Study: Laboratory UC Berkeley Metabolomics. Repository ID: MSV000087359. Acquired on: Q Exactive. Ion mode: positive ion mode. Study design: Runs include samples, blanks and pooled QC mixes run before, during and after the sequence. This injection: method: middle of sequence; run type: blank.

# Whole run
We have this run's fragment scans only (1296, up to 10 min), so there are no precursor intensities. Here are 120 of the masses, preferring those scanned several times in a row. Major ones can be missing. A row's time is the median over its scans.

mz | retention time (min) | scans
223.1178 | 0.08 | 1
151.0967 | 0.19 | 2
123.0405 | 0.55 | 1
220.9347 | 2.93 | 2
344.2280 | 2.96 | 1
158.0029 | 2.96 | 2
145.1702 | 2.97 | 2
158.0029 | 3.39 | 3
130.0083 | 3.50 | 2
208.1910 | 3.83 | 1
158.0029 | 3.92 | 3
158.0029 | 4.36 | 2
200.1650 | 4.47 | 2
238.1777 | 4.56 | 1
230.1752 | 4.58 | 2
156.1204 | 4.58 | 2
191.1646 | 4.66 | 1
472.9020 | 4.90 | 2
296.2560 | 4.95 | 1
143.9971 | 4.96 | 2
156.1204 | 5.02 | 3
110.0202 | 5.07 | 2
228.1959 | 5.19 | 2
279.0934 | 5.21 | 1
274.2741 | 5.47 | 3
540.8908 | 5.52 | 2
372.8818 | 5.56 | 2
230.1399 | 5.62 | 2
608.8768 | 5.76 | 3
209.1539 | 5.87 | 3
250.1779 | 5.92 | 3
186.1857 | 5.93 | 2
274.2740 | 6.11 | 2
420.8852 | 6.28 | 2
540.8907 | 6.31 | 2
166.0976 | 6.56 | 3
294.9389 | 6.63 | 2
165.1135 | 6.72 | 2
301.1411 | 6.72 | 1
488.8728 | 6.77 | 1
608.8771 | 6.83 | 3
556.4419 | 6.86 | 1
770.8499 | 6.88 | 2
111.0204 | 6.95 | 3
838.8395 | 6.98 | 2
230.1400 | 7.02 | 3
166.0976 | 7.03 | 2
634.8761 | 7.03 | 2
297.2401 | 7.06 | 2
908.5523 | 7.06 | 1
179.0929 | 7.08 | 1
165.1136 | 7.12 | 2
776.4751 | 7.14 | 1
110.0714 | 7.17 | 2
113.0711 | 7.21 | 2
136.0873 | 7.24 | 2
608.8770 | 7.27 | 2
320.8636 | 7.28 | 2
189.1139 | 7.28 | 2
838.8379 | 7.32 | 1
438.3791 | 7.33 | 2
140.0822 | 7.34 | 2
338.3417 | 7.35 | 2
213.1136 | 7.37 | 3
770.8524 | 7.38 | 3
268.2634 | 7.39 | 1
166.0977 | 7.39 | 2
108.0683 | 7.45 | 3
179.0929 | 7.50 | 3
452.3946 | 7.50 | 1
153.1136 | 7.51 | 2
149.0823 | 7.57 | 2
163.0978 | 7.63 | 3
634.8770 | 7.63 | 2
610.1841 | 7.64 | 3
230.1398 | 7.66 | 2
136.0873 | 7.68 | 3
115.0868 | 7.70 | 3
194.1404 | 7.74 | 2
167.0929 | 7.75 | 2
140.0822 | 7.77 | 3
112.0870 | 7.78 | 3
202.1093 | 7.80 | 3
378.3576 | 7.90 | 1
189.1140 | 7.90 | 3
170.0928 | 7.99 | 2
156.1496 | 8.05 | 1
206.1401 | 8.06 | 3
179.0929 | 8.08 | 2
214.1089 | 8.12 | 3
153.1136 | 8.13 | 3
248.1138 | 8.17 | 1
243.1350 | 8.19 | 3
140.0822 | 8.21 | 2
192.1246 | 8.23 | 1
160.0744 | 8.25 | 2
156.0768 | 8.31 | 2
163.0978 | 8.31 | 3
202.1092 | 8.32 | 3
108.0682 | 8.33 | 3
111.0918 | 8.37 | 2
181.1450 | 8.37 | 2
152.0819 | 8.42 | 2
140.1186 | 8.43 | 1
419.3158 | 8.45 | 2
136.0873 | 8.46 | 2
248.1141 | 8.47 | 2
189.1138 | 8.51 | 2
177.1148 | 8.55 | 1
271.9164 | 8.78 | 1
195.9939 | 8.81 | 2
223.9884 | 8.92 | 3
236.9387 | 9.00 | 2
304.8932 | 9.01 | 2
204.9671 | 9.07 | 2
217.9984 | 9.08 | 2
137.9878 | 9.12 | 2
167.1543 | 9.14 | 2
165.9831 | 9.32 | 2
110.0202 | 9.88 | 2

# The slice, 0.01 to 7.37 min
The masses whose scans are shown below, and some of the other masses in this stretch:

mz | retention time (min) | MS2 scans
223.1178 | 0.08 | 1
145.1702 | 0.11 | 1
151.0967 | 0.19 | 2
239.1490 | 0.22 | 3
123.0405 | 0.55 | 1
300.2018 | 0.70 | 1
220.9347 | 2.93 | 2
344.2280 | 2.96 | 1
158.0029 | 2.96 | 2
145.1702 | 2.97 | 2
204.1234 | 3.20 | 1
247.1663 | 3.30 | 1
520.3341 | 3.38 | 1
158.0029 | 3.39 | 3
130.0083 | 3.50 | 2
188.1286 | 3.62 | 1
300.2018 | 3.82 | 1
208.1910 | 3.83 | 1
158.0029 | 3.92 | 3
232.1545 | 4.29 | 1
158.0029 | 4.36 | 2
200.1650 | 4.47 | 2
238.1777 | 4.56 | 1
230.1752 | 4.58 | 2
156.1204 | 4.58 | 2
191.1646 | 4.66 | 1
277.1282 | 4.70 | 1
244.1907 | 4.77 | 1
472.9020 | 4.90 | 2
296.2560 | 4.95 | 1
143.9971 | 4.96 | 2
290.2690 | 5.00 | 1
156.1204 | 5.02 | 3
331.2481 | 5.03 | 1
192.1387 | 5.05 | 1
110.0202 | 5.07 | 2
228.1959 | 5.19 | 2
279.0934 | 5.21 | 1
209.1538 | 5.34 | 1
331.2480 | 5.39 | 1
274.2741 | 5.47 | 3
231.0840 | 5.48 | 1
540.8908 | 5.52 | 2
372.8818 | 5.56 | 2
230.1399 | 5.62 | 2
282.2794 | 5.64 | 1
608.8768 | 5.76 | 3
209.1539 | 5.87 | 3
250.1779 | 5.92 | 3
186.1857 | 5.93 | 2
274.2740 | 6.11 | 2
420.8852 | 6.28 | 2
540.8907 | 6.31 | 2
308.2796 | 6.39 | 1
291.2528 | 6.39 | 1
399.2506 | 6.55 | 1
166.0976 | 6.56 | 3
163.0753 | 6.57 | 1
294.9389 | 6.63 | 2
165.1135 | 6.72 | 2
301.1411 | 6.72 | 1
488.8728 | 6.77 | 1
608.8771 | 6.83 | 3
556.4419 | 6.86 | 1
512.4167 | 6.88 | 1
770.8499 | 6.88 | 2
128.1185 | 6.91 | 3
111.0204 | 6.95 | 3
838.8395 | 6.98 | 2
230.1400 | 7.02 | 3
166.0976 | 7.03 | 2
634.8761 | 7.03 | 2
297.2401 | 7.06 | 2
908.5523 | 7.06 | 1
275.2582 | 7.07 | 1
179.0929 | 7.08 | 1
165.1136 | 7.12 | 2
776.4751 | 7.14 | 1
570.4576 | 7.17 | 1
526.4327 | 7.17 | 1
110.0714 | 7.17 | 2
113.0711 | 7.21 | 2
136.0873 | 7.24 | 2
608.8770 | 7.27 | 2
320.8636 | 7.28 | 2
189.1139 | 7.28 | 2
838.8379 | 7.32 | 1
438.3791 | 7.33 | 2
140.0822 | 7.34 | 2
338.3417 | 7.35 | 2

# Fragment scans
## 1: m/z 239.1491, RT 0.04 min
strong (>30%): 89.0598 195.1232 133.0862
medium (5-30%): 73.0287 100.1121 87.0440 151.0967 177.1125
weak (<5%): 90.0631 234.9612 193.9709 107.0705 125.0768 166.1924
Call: Ion formula C10H23O6+; adduct and structure open. Likely class: Organooxygen compounds. May be an in-source fragment.
Fragment ions: 73.0287 C3H5O2+; 87.0440 C4H7O2+; 89.0598 C4H9O2+; 133.0862 C6H13O3+; 151.0967 C6H15O4+; 177.1125 C8H17O4+; 195.1232 C8H19O5+

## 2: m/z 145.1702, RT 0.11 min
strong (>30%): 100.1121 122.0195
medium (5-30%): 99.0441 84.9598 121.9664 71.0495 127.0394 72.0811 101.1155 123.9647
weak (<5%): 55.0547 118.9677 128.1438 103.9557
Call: Ion C8H21N2+, likely [M+H]+ of C8H20N2; structure open. Likely class: Organonitrogen compounds.
Fragment ions: 55.0547 C4H7+; 72.0811 C4H10N+; 100.1121 C6H14N+; 128.1438 C8H18N+

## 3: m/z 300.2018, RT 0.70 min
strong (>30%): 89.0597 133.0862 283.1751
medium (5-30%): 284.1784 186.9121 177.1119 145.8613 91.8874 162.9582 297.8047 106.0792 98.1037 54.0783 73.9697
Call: Hexaethylene glycol, OCCOCCOCCOCCOCCOCCO; C12H26O7, [M+NH4]+. No standard was run. Likely class: Organooxygen compounds.
Chance of each structure for C12H26O7 [M+NH4]+: Hexaethylene glycol, OCCOCCOCCOCCOCCOCCO, p=0.93; not listed, p=0.07
Fragment ions: 89.0597 C4H9O2+; 133.0862 C6H13O3+; 283.1751 C12H27O7+

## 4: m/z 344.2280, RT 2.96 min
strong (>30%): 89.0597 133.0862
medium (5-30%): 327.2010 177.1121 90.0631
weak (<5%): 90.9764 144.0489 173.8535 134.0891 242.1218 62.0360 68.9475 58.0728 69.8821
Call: heptaethylene glycol, OCCOCCOCCOCCOCCOCCOCCO; C14H30O8, [M+NH4]+. No standard was run. Likely class: Organooxygen compounds.
Chance of each structure for C14H30O8 [M+NH4]+: heptaethylene glycol, OCCOCCOCCOCCOCCOCCOCCO, p=0.94; not listed, p=0.06
Fragment ions: 89.0597 C4H9O2+; 133.0862 C6H13O3+; 177.1121 C8H17O4+; 327.2010 C14H31O8+

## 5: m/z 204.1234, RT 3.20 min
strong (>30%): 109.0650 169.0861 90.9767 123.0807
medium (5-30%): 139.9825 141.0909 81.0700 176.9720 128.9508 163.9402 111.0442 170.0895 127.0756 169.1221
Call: Ion C9H18NO4+, likely [M+NH4]+ of C9H14O4; structure open.
Chance of each structure for C9H14O4 [M+NH4]+: 1,1-Cyclopentanediacetic acid, O=C(O)CC1(CC(=O)O)CCCC1, p=0.35; not listed, p=0.65
Fragment ions: 81.0700 C6H9+; 109.0650 C7H9O+; 111.0442 C6H7O2+; 123.0807 C8H11O+; 127.0756 C7H11O2+; 141.0909 C8H13O2+; 169.0861 C9H13O3+

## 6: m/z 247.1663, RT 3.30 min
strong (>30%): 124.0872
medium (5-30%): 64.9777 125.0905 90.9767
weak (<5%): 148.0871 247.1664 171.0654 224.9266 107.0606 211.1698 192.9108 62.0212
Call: Ion formula C12H19N6+; adduct and structure open.
Fragment ions: 124.0872 C6H10N3+; 148.0871 C8H10N3+; 247.1664 C12H19N6+ (precursor)

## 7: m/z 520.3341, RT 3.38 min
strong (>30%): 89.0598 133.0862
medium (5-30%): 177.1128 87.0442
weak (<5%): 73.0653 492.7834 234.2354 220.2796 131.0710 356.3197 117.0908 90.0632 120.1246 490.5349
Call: Tentative: undecaethylene glycol (C22H46O12, [M+NH4]+), OCCOCCOCCOCCOCCOCCOCCOCCOCCOCCOCCO, or a close isomer. Class: Organic oxygen compounds > Organooxygen compounds.
Fragment ions: 73.0653 C4H9O+; 87.0442 C4H7O2+; 89.0598 C4H9O2+; 131.0710 C6H11O3+; 133.0862 C6H13O3+; 177.1128 C8H17O4+

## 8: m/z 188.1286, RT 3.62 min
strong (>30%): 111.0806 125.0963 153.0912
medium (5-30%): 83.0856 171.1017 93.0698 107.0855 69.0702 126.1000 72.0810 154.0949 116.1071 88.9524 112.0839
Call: Ion formula C9H18NO3+; adduct and structure open. Likely class: Lactones.
Fragment ions: 69.0702 C5H9+; 83.0856 C6H11+; 93.0698 C7H9+; 107.0855 C8H11+; 111.0806 C7H11O+; 125.0963 C8H13O+; 153.0912 C9H13O2+; 171.1017 C9H15O3+

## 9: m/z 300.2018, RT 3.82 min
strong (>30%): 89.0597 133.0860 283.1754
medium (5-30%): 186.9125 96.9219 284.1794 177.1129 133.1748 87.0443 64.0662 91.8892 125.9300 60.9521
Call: Hexaethylene glycol, OCCOCCOCCOCCOCCOCCO; C12H26O7, [M+NH4]+. No standard was run. Likely class: Organooxygen compounds.
Chance of each structure for C12H26O7 [M+NH4]+: Hexaethylene glycol, OCCOCCOCCOCCOCCOCCO, p=0.93; not listed, p=0.07
Fragment ions: 87.0443 C4H7O2+; 89.0597 C4H9O2+; 133.0860 C6H13O3+; 283.1754 C12H27O7+

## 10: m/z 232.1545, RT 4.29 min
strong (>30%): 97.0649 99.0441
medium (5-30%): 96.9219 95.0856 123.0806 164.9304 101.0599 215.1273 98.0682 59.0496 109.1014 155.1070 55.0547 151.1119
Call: Ion C11H22NO4+, likely [M+NH4]+ of C11H18O4; structure open.
Fragment ions: 55.0547 C4H7+; 59.0496 C3H7O+; 95.0856 C7H11+; 97.0649 C6H9O+; 99.0441 C5H7O2+; 101.0599 C5H9O2+; 109.1014 C8H13+; 123.0806 C8H11O+; 151.1119 C10H15O+; 155.1070 C9H15O2+; 215.1273 C11H19O4+

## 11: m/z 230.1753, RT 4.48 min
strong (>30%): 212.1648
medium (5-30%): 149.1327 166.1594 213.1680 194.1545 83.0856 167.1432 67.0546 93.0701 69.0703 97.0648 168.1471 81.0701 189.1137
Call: Ion C12H24NO3+, likely [M+H]+ of C12H23NO3; structure open. Likely class: Fatty Acyls.
Chance of each structure for C12H23NO3 [M+H]+: 12-amino-12-oxododecanoic acid, NC(=O)CCCCCCCCCCC(=O)O (in silico), p=0.21; not listed, p=0.79
Fragment ions: 67.0546 C5H7+; 69.0703 C5H9+; 81.0701 C6H9+; 83.0856 C6H11+; 93.0701 C7H9+; 97.0648 C6H9O+; 149.1327 C11H17+; 166.1594 C11H20N+; 167.1432 C11H19O+; 194.1545 C12H20NO+; 212.1648 C12H22NO2+

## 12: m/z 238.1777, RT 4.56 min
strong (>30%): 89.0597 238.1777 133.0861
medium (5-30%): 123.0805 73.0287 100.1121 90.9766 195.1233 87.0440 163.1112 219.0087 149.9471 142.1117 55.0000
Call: Ion formula C12H25NNaO2+; adduct and structure open. This ion alone may not settle the call.
Fragment ions: 73.0287 C3H5O2+; 87.0440 C4H7O2+; 100.1121 C6H14N+; 123.0805 C8H11O+; 238.1777 C12H25NNaO2+ (precursor)

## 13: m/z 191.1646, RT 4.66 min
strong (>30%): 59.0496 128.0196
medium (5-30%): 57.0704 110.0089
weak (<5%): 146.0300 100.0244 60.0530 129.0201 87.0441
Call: Ion C10H23O3+, likely [M+H]+ of C10H22O3; structure open. Likely class: Organooxygen compounds.
Chance of each structure for C10H22O3 [M+H]+: 1-(1-butoxypropan-2-yloxy)propan-2-ol, CCCCOCC(C)OCC(C)O, p=0.27; 2-(2-butoxypropoxy)propan-1-ol, CCCCOC(C)COC(C)CO, p=0.05; 3-(3-butoxypropoxy)propan-1-ol, CCCCOCCCOCCCO (in silico), p=0.03; 1-(2-butoxypropoxy)propan-2-ol, CCCCOC(C)COCC(C)O, p=0.03; not listed, p=0.62
Fragment ions: 57.0704 C4H9+; 59.0496 C3H7O+

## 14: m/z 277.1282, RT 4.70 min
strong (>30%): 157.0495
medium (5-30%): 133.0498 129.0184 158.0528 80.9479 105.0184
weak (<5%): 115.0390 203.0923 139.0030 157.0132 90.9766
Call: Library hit: Triethyl citrate; C12H20O7; [M+H]+; CCOC(=O)CC(O)(CC(=O)OCC)C(=O)OCC. Class: Carboxylic acids and derivatives.
Fragment ions: 105.0184 C3H5O4+; 115.0390 C5H7O3+; 129.0184 C5H5O4+; 133.0498 C5H9O4+; 157.0495 C7H9O4+; 203.0923 C9H15O5+

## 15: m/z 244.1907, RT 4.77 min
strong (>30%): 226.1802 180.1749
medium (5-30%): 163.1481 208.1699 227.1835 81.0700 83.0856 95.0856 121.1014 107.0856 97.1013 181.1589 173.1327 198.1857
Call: Ion C13H26NO3+, likely [M+H]+ of C13H25NO3; structure open. Likely class: Fatty Acyls.
Chance of each structure for C13H25NO3 [M+H]+: 13-amino-13-oxotridecanoic acid, NC(=O)CCCCCCCCCCCC(=O)O (in silico), p=0.21; not listed, p=0.79
Fragment ions: 81.0700 C6H9+; 83.0856 C6H11+; 95.0856 C7H11+; 97.1013 C7H13+; 107.0856 C8H11+; 121.1014 C9H13+; 163.1481 C12H19+; 173.1327 C13H17+; 180.1749 C12H22N+; 181.1589 C12H21O+; 198.1857 C12H24NO+; 208.1699 C13H22NO+; 226.1802 C13H24NO2+

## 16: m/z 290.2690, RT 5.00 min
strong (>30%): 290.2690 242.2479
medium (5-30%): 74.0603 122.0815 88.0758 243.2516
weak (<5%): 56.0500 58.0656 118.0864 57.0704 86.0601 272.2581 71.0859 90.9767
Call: Ion C16H36NO3+, likely [M+H]+ of C16H35NO3; structure open. Likely class: Organonitrogen compounds.
Chance of each structure for C16H35NO3 [M+H]+: N,N-bis(2-hydroxyethyl)dodecan-1-amine oxide, CCCCCCCCCCCC[N+]([O-])(CCO)CCO, p=0.49; not listed, p=0.51
Fragment ions: 56.0500 C3H6N+; 57.0704 C4H9+; 58.0656 C3H8N+; 71.0859 C5H11+; 74.0603 C3H8NO+; 86.0601 C4H8NO+; 88.0758 C4H10NO+; 118.0864 C5H12NO2+; 122.0815 C4H12NO3+; 242.2479 C15H32NO+; 272.2581 C16H34NO2+; 290.2690 C16H36NO3+ (precursor)

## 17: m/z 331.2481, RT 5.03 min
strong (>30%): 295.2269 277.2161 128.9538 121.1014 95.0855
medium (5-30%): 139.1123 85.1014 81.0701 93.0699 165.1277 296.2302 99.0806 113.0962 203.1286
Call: Ion C18H35O5+, likely [M+H]+ of C18H34O5; structure open.
Fragment ions: 81.0701 C6H9+; 85.1014 C6H13+; 93.0699 C7H9+; 95.0855 C7H11+; 99.0806 C6H11O+; 113.0962 C7H13O+; 121.1014 C9H13+; 139.1123 C9H15O+; 165.1277 C11H17O+; 203.1286 C10H19O4+; 277.2161 C18H29O2+; 295.2269 C18H31O3+

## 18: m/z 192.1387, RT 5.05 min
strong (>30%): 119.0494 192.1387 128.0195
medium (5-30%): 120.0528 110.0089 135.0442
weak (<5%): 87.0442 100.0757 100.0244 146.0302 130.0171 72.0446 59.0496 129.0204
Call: Ion formula C12H18NO+; adduct and structure open. Likely class: Benzene and substituted derivatives.
Fragment ions: 100.0757 C5H10NO+; 119.0494 C8H7O+; 192.1387 C12H18NO+ (precursor)

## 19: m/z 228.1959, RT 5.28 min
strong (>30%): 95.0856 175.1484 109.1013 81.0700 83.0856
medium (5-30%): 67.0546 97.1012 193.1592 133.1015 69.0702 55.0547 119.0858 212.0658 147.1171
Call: Ion formula C13H26NO2+; adduct and structure open. Likely class: Fatty Acyls.
Fragment ions: 55.0547 C4H7+; 67.0546 C5H7+; 69.0702 C5H9+; 81.0700 C6H9+; 83.0856 C6H11+; 95.0856 C7H11+; 97.1012 C7H13+; 109.1013 C8H13+; 119.0858 C9H11+; 133.1015 C10H13+; 147.1171 C11H15+; 175.1484 C13H19+; 193.1592 C13H21O+

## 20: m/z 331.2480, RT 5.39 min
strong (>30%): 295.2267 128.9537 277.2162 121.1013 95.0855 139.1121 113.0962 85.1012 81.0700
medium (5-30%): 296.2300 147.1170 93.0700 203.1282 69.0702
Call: Ion C18H35O5+, likely [M+H]+ of C18H34O5; structure open.
Fragment ions: 69.0702 C5H9+; 81.0700 C6H9+; 85.1012 C6H13+; 93.0700 C7H9+; 95.0855 C7H11+; 113.0962 C7H13O+; 121.1013 C9H13+; 139.1121 C9H15O+; 147.1170 C11H15+; 203.1282 C10H19O4+; 277.2162 C18H29O2+; 295.2267 C18H31O3+

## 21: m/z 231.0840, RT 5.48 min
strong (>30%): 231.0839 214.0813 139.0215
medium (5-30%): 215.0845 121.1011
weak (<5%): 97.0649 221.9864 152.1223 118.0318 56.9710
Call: Ion formula probably C14H15OS+.
Fragment ions: 97.0649 C6H9O+; 139.0215 C7H7OS+; 214.0813 C14H14S+•; 231.0839 C14H15OS+ (precursor)

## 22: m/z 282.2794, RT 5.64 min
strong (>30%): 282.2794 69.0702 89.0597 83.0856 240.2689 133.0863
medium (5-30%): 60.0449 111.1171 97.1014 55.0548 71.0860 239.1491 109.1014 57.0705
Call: Ion formula C18H36NO+; adduct and structure open.
Chance of each structure: N-[(2S,3R)-3-hydroxyhexadecan-2-yl]acetamide, CCCCCCCCCCCCCC(O)C(C)NC(C)=O as [M+H-H2O]+, p=0.32; N-[(E)-hexadec-2-enyl]acetamide, CCCCCCCCCCCCCC=CCNC(C)=O as [M+H]+, p=0.04; not listed, p=0.64
Fragment ions: 55.0548 C4H7+; 57.0705 C4H9+; 60.0449 C2H6NO+; 69.0702 C5H9+; 71.0860 C5H11+; 83.0856 C6H11+; 97.1014 C7H13+; 109.1014 C8H13+; 111.1171 C8H15+; 240.2689 C16H34N+; 282.2794 C18H36NO+ (precursor)

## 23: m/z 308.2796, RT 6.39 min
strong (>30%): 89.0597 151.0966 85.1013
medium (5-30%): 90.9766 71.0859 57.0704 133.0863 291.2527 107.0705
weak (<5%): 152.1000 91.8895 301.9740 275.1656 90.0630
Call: Ion C16H38NO4+, likely [M+NH4]+ of C16H34O4; structure open. Likely class: Organooxygen compounds.
Chance of each structure for C16H34O4 [M+NH4]+: 2-[2-(2-decoxyethoxy)ethoxy]ethanol, CCCCCCCCCCOCCOCCOCCO, p=0.49; 2-[2-[2-(8-methylnonoxy)ethoxy]ethoxy]ethanol, CC(C)CCCCCCCOCCOCCOCCO, p=0.14; 2-[2-[2-(3-methylnonoxy)ethoxy]ethoxy]ethanol, CCCCCCC(C)CCOCCOCCOCCO, p=0.06; 2-[2-[2-(7-methylnonoxy)ethoxy]ethoxy]ethanol, CCC(C)CCCCCCOCCOCCOCCO, p=0.04; not listed, p=0.27
Fragment ions: 57.0704 C4H9+; 71.0859 C5H11+; 85.1013 C6H13+; 107.0705 C4H11O3+; 151.0966 C6H15O4+; 291.2527 C16H35O4+

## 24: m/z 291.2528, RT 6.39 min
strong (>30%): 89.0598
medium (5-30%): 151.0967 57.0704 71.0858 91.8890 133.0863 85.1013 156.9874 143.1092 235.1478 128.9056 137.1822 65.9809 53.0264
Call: Elutes with scan 23, and together they fit one molecule, C16H34O4, as [M+NH4]+ there and [M+H]+ here. [M+H]+ of C16H34O4; probably 2-[2-(2-decoxyethoxy)ethoxy]ethanol, CCCCCCCCCCOCCOCCOCCO or a near isomer. Likely class: Organooxygen compounds.
Fragment ions: 57.0704 C4H9+; 71.0858 C5H11+; 85.1013 C6H13+; 151.0967 C6H15O4+

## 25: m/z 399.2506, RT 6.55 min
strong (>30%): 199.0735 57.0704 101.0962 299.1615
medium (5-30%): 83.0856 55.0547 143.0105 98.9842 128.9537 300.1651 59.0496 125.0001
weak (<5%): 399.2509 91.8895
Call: Tri(butoxyethyl)phosphate, CCCCOCCOP(=O)(OCCOCCCC)OCCOCCCC; C18H39O7P, [M+H]+. No standard was run. Likely class: Organic phosphoric acids and derivatives.
Chance of each structure for C18H39O7P [M+H]+: Tri(butoxyethyl)phosphate, CCCCOCCOP(=O)(OCCOCCCC)OCCOCCCC, p=0.96; not listed, p=0.04
Fragment ions: 55.0547 C4H7+; 57.0704 C4H9+; 59.0496 C3H7O+; 83.0856 C6H11+; 98.9842 H4O4P+; 101.0962 C6H13O+; 125.0001 C2H6O4P+; 143.0105 C2H8O5P+; 199.0735 C6H16O5P+; 299.1615 C12H28O6P+; 399.2509 C18H40O7P+ (precursor)

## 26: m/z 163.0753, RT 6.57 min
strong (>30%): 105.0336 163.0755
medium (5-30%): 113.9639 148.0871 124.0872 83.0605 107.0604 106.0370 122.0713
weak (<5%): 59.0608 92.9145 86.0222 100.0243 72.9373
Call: Ion formula C10H11O2+; adduct and structure open. May be an in-source fragment.
Fragment ions: 105.0336 C7H5O+; 163.0755 C10H11O2+ (precursor)

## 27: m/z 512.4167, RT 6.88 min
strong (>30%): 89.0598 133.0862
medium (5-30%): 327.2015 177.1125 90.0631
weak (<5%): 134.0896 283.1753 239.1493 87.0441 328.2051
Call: Ion C26H58NO8+, likely [M+NH4]+ of C26H54O8; structure open. Likely class: Organooxygen compounds.
Fragment ions: 89.0598 C4H9O2+; 133.0862 C6H13O3+; 177.1125 C8H17O4+; 327.2015 C14H31O8+

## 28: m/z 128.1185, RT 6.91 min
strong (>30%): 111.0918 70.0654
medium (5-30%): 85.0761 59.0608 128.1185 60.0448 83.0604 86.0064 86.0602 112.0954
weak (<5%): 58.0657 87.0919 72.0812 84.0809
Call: Ion formula C6H14N3+; adduct and structure open.
Chance of each structure for C6H13N3 [M+H]+: 2-(2-methyl-4,5-dihydroimidazol-1-yl)ethanamine, CC1=NCCN1CCN, p=0.10; not listed, p=0.90
Fragment ions: 58.0657 C3H8N+; 59.0608 C2H7N2+; 70.0654 C4H8N+; 83.0604 C4H7N2+; 85.0761 C4H9N2+; 111.0918 C6H11N2+; 128.1185 C6H14N3+ (precursor)

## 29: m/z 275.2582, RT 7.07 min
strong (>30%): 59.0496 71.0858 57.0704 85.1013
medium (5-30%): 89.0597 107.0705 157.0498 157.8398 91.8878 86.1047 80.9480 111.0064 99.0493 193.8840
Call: Ion C16H35O3+, likely [M+H]+ of C16H34O3; structure open.
Chance of each structure for C16H34O3 [M+H]+: 1-(1-decoxypropan-2-yloxy)propan-2-ol, CCCCCCCCCCOCC(C)OCC(C)O, p=0.11; CC(C)CCCC(C)CCOCC(C)OCC(C)O (in silico), p=0.08; not listed, p=0.81
Fragment ions: 57.0704 C4H9+; 59.0496 C3H7O+; 71.0858 C5H11+; 85.1013 C6H13+; 107.0705 C4H11O3+

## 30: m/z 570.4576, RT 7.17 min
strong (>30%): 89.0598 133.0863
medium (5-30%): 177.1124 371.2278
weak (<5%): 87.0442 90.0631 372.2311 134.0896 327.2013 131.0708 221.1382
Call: Ion C29H64NO9+, likely [M+NH4]+ of C29H60O9; structure open. Likely class: Organooxygen compounds.
Chance of each structure for C29H60O9 [M+NH4]+: CCCCCCCCCCCC(C)OCCOCCOCCOCCOCCOCCOCCOCCO, p=0.26; CCCCCCCCCCCCCOCCOCCOCCOCCOCCOCCOCCOCCO, p=0.14; CCCCCCCCCCC(CC)OCCOCCOCCOCCOCCOCCOCCOCCO (in silico), p=0.04; CCCCCCC(CCCCCC)OCCOCCOCCOCCOCCOCCOCCOCCO (in silico), p=0.03; not listed, p=0.53
Fragment ions: 87.0442 C4H7O2+; 89.0598 C4H9O2+; 133.0863 C6H13O3+; 177.1124 C8H17O4+; 371.2278 C16H35O9+

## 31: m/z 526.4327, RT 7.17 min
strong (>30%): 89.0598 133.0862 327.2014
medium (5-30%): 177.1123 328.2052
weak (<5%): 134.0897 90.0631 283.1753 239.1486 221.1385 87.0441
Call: Ion C27H60NO8+, likely [M+NH4]+ of C27H56O8; structure open. Likely class: Organooxygen compounds.
Chance of each structure for C27H56O8 [M+NH4]+: CCCCCCCCCCCCCOCCOCCOCCOCCOCCOCCOCCO, p=0.19; CCCCCCCCCCCC(C)OCCOCCOCCOCCOCCOCCOCCO (in silico), p=0.10; not listed, p=0.71
Fragment ions: 327.2014 C14H31O8+

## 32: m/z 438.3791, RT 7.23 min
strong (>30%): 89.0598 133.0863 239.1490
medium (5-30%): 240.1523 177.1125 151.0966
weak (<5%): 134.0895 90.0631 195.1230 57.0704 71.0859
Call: Ion C23H52NO6+, likely [M+NH4]+ of C23H48O6; structure open. Likely class: Organooxygen compounds.
Chance of each structure for C23H48O6 [M+NH4]+: 2-[2-[2-[2-(2-tridecoxyethoxy)ethoxy]ethoxy]ethoxy]ethanol, CCCCCCCCCCCCCOCCOCCOCCOCCOCCO, p=0.13; CCCCCCCCCCCC(C)OCCOCCOCCOCCOCCO (in silico), p=0.08; CCCCCCCC(CCCCC)OCCOCCOCCOCCOCCO, p=0.03; not listed, p=0.76
Fragment ions: 151.0966 C6H15O4+; 239.1490 C10H23O6+

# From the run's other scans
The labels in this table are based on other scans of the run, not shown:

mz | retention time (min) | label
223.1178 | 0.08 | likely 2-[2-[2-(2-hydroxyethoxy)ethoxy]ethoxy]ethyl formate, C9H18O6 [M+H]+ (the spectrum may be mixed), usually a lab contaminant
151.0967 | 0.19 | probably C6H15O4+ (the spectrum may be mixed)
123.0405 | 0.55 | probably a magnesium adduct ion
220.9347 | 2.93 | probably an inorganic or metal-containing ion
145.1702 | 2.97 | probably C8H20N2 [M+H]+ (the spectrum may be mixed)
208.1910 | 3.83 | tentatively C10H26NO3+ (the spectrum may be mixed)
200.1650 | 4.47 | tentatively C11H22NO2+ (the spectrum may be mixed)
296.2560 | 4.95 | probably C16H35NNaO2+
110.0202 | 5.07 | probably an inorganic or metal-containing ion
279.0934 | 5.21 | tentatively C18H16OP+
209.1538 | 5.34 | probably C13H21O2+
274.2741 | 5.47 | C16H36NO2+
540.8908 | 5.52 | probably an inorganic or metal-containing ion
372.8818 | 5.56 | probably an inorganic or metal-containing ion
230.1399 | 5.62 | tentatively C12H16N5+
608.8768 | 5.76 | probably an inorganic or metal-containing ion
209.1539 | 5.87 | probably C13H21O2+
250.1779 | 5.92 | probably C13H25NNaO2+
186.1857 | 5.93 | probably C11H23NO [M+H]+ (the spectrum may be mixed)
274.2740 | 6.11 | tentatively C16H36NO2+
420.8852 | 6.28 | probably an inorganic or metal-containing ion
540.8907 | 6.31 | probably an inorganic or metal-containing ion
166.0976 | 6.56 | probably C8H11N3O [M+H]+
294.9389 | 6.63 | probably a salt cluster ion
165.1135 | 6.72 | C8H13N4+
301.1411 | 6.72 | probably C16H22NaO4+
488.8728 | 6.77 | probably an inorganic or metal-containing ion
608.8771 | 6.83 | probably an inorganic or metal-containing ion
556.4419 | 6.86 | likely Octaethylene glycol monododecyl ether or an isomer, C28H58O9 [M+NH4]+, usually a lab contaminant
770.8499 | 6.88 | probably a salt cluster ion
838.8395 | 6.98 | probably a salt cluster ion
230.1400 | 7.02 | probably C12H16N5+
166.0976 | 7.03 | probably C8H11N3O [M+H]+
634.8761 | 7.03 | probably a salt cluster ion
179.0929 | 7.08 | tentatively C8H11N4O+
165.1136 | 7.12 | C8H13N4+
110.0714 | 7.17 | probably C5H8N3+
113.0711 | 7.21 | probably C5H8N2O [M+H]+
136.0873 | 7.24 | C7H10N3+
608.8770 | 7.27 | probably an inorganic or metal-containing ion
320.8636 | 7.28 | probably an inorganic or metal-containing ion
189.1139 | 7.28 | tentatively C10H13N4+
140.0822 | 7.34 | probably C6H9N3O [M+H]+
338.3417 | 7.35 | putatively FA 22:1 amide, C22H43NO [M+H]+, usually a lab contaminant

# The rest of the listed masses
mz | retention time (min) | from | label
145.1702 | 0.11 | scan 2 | probably C8H20N2 [M+H]+
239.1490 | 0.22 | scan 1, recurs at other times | C10H23O6+ (perhaps background, or a peak's tail)
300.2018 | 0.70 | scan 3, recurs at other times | Hexaethylene glycol, C12H26O7 [M+NH4]+, usually a lab contaminant (perhaps background, or a peak's tail)
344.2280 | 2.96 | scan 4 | heptaethylene glycol, C14H30O8 [M+NH4]+, usually a lab contaminant
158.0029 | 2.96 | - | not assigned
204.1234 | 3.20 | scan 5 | probably C9H14O4 [M+NH4]+
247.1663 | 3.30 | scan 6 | C12H19N6+
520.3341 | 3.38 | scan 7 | tentatively undecaethylene glycol or an isomer, C22H46O12 [M+NH4]+, usually a lab contaminant
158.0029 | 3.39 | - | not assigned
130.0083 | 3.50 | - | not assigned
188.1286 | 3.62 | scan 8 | C9H18NO3+
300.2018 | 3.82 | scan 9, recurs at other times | Hexaethylene glycol, C12H26O7 [M+NH4]+, usually a lab contaminant (perhaps background, or a peak's tail)
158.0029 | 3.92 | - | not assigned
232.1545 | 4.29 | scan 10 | probably C11H18O4 [M+NH4]+
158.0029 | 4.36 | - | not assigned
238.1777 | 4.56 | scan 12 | probably C12H25NNaO2+
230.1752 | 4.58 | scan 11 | probably C12H23NO3 [M+H]+
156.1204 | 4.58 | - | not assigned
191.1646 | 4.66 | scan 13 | probably C10H22O3 [M+H]+
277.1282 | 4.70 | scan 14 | putatively Triethyl citrate, C12H20O7 [M+H]+, usually a lab contaminant
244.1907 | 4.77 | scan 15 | probably C13H25NO3 [M+H]+
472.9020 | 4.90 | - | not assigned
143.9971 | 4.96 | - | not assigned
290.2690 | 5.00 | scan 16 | probably C16H35NO3 [M+H]+
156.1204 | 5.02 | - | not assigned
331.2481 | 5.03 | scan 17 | probably C18H34O5 [M+H]+
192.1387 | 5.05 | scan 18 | C12H18NO+
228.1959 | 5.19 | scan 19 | C13H26NO2+
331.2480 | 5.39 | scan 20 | probably C18H34O5 [M+H]+
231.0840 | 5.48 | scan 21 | tentatively C14H15OS+
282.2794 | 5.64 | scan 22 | C18H36NO+
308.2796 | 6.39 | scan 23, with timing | probably [M+NH4]+ of the molecule that gives 291.2528 (likely 2-[2-(2-decoxyethoxy)ethoxy]ethanol or an isomer), usually a lab contaminant
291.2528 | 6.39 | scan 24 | likely 2-[2-(2-decoxyethoxy)ethoxy]ethanol or an isomer, C16H34O4 [M+H]+, usually a lab contaminant
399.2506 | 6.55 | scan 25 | Tri(butoxyethyl)phosphate, C18H39O7P [M+H]+, usually a lab contaminant
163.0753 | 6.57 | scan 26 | C10H11O2+
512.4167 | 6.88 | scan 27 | probably C26H54O8 [M+NH4]+, in a PEG-type series, so probably a contaminant
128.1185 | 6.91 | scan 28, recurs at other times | C6H14N3+ (perhaps background, or a peak's tail)
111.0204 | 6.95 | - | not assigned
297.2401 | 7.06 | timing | probably [M+Na]+ of the molecule that gives 275.2582 (C16H34O3)
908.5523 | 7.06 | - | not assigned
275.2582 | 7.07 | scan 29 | probably C16H34O3 [M+H]+
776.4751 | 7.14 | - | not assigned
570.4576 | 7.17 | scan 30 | probably C29H60O9 [M+NH4]+, in a PEG-type series, so probably a contaminant
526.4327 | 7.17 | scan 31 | probably C27H56O8 [M+NH4]+, in a PEG-type series, so probably a contaminant
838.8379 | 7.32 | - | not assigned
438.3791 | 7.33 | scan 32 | probably C23H48O6 [M+NH4]+, in a PEG-type series, so probably a contaminant

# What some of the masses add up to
- At 6.39 min, 2 masses probably come from one molecule, likely 2-[2-(2-decoxyethoxy)ethoxy]ethanol or an isomer (C16H34O4), usually a lab contaminant: 291.2528 [M+H]+ and 308.2796 [M+NH4]+.
- At 7.07 min, 2 masses probably come from one molecule, C16H34O3: 275.2582 [M+H]+ and 297.2401 [M+Na]+.